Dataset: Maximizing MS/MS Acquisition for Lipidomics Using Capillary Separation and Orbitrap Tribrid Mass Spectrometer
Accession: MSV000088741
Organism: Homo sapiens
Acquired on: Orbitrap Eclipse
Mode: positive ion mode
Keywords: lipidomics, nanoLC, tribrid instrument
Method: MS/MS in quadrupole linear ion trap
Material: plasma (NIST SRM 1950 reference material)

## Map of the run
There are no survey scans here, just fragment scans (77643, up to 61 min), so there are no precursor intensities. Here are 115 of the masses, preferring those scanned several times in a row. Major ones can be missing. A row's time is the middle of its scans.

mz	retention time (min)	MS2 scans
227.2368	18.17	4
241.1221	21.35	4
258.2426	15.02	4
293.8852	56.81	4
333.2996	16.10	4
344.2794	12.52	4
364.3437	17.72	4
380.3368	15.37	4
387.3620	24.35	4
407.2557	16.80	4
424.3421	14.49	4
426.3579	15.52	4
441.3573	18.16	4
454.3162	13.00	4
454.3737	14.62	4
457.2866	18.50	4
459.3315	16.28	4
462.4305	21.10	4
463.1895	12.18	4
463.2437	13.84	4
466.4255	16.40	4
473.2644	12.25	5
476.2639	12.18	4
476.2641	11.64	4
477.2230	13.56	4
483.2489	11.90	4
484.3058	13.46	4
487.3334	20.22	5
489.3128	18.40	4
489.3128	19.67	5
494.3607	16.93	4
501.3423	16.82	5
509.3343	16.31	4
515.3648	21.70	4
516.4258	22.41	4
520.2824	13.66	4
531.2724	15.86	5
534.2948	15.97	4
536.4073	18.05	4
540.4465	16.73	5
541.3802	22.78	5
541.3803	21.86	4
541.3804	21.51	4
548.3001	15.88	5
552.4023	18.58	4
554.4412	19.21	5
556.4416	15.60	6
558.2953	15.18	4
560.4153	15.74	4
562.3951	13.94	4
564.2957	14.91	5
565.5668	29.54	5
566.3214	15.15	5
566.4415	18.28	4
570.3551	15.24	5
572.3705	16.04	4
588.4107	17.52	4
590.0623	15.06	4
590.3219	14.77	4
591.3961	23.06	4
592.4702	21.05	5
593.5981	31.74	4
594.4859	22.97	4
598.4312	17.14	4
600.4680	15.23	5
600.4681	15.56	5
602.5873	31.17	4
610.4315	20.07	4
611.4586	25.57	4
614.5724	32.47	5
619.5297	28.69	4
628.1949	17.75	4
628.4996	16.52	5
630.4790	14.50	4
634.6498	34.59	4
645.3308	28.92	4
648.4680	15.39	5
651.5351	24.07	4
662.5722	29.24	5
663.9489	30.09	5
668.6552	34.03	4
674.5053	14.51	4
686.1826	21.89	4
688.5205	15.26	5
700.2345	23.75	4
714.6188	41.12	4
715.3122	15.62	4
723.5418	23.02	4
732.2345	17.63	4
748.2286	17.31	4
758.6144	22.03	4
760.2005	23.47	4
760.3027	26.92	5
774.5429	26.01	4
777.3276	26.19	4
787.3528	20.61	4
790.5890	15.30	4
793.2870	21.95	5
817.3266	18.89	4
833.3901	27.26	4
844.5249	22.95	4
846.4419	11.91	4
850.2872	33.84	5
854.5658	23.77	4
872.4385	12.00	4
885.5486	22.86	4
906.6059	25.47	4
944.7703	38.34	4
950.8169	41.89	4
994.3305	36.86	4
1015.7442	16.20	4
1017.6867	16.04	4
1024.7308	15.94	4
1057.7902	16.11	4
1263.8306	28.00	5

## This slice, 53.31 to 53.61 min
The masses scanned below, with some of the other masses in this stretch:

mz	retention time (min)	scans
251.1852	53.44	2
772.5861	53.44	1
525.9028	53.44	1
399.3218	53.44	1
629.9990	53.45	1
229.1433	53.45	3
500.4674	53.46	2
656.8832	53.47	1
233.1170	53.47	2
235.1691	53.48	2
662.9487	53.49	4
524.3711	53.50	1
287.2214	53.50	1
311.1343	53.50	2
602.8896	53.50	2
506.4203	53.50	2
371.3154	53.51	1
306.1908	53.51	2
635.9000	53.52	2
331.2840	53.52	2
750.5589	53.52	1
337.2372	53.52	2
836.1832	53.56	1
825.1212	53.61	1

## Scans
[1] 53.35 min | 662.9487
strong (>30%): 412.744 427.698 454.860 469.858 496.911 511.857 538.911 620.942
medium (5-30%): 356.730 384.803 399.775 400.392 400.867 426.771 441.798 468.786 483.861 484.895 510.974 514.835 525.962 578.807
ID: Likely inorganic or metal-containing ion. (p = 0.65)

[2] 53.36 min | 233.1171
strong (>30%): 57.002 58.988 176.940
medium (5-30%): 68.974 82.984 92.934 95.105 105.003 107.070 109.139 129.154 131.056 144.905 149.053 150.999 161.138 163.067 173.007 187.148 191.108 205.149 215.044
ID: Formula: undetermined. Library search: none.

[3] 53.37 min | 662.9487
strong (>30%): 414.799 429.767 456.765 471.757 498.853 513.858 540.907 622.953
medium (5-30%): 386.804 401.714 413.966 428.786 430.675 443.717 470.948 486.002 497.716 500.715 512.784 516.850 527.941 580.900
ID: Likely inorganic or metal-containing ion. (p = 0.65)

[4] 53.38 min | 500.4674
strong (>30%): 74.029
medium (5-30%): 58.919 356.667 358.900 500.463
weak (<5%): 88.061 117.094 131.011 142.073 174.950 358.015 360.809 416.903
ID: Ion formula probably C30H62NO4+. A better scan would help confirm this. Some main peaks are unassigned, so the spectrum may be mixed.

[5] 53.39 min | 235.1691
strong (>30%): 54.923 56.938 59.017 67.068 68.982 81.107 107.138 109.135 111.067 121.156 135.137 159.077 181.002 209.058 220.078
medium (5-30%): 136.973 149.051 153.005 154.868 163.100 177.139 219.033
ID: Ion formula probably C15H23O2+. Some main peaks are unassigned, so the spectrum may be mixed.

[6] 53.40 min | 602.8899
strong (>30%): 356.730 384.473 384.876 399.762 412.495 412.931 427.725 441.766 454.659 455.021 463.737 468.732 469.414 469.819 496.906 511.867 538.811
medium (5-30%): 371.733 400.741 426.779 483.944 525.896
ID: Likely inorganic or metal-containing ion. (p = 0.65)

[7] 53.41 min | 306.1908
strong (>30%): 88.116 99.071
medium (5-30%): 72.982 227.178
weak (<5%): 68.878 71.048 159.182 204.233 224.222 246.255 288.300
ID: Ion formula probably C14H28NO6+. A better scan would help confirm this. Some main peaks are unassigned, so the spectrum may be mixed.

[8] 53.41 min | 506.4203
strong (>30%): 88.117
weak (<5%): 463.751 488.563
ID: Ion formula probably C31H56NO4+. A better scan would help confirm this. Some main peaks are unassigned, so the spectrum may be mixed.

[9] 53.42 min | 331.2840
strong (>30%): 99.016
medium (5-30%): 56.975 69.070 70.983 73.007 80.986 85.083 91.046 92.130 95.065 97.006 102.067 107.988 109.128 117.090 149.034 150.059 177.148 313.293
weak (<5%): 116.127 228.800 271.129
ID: Ion formula probably C19H39O4+. A better scan would help confirm this. Some main peaks are unassigned, so the spectrum may be mixed.

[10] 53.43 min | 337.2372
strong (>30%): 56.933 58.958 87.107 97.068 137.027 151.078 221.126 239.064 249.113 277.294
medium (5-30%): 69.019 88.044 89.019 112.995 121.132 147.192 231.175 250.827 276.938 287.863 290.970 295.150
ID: Ion formula probably C20H33O4+. Some main peaks are unassigned, so the spectrum may be mixed.

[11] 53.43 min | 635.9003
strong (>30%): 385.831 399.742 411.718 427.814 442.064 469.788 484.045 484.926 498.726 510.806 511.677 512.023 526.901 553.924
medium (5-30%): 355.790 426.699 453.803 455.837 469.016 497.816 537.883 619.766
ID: Likely inorganic or metal-containing ion. (p = 0.65)

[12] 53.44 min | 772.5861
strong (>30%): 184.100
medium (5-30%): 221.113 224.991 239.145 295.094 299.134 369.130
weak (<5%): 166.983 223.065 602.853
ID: Ion formula probably C43H83NO8P+. (p = 0.54).
Annotated peaks: 295.094 C11H20O7P+

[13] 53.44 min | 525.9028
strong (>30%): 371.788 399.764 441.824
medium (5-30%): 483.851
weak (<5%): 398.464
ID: Likely inorganic or metal-containing ion. (p = 0.65)

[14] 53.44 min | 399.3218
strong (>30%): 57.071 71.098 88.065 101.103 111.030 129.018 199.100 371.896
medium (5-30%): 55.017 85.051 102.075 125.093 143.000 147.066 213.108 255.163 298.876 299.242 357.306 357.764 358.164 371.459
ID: Formula: undetermined. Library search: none.

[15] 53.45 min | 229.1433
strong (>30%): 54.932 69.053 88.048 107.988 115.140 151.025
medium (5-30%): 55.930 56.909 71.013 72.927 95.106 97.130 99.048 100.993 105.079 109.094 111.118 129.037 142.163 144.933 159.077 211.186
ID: Ion formula probably C12H21O4+. This ion alone may not settle the call. Some main peaks are unassigned, so the spectrum may be mixed.

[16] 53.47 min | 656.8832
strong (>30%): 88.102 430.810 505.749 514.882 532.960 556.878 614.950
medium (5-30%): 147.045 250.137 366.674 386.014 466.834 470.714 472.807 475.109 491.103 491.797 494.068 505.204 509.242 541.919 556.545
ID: Likely inorganic or metal-containing ion. (p = 0.65)

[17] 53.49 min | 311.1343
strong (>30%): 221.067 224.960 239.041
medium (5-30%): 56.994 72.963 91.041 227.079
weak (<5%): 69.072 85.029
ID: Likely siloxane background ion. A better scan would help confirm this. (p = 0.93)

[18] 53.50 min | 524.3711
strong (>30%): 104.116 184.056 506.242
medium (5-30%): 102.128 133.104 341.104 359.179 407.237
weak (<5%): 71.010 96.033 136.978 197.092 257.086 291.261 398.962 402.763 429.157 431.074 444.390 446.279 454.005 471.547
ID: Ion formula probably C26H55NO7P+. A better scan would help confirm this.

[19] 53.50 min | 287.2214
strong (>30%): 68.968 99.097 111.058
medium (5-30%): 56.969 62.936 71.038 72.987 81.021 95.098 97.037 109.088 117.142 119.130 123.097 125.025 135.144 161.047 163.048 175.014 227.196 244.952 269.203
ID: Ion formula probably C16H31O4+. A better scan would help confirm this. Some main peaks are unassigned, so the spectrum may be mixed.

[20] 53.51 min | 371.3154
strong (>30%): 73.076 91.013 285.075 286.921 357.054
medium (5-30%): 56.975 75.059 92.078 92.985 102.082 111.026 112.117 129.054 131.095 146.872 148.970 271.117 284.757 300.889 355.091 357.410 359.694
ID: Ion formula probably C22H43O4+. This ion alone may not settle the call. Some main peaks are unassigned, so the spectrum may be mixed.

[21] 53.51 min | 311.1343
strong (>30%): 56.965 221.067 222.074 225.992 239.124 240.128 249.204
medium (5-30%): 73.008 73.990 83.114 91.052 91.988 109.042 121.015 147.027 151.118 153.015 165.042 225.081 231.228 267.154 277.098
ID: Likely siloxane background ion. A better scan would help confirm this. (p = 0.93)

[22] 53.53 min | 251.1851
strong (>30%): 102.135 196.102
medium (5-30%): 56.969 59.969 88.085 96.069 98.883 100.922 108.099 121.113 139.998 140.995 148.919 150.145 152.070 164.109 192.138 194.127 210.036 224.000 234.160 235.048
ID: Formula: undetermined. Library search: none.

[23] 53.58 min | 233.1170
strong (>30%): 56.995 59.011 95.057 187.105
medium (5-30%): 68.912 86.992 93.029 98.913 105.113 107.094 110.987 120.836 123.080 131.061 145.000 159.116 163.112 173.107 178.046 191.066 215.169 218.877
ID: Ion formula probably C14H17O3+. This spectrum alone may not be enough to confirm it. Some main peaks are unassigned, so the spectrum may be mixed.

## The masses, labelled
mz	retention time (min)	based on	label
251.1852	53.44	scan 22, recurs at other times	unknown (perhaps background, or a peak's tail)
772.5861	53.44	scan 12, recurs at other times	tentatively C43H83NO8P+ (perhaps background, or a peak's tail)
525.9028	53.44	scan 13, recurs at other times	probably an inorganic or metal-containing ion (perhaps background, or a peak's tail)
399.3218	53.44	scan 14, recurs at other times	unknown (perhaps background, or a peak's tail)
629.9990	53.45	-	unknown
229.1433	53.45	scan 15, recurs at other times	tentatively C12H21O4+ (the spectrum may be mixed) (perhaps background, or a peak's tail)
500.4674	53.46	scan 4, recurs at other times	tentatively C30H62NO4+ (the spectrum may be mixed) (perhaps background, or a peak's tail)
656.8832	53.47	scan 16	probably an inorganic or metal-containing ion
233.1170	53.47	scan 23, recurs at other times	tentatively C14H17O3+ (the spectrum may be mixed) (perhaps background, or a peak's tail)
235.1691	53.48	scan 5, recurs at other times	tentatively C15H23O2+ (the spectrum may be mixed) (perhaps background, or a peak's tail)
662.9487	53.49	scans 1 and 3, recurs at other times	probably an inorganic or metal-containing ion (perhaps background, or a peak's tail)
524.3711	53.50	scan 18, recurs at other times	tentatively C26H55NO7P+ (perhaps background, or a peak's tail)
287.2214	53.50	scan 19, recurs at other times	tentatively C16H31O4+ (the spectrum may be mixed) (perhaps background, or a peak's tail)
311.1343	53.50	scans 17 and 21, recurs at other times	probably a siloxane background ion (perhaps background, or a peak's tail)
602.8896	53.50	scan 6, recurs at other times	probably an inorganic or metal-containing ion (perhaps background, or a peak's tail)
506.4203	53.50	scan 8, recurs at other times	tentatively C31H56NO4+ (the spectrum may be mixed) (perhaps background, or a peak's tail)
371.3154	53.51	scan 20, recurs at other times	tentatively C22H43O4+ (the spectrum may be mixed) (perhaps background, or a peak's tail)
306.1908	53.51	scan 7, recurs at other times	tentatively C14H28NO6+ (the spectrum may be mixed) (perhaps background, or a peak's tail)
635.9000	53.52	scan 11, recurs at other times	probably an inorganic or metal-containing ion (perhaps background, or a peak's tail)
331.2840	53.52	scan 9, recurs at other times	tentatively C19H39O4+ (the spectrum may be mixed) (perhaps background, or a peak's tail)
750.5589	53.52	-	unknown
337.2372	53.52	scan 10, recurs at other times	tentatively C20H33O4+ (the spectrum may be mixed) (perhaps background, or a peak's tail)
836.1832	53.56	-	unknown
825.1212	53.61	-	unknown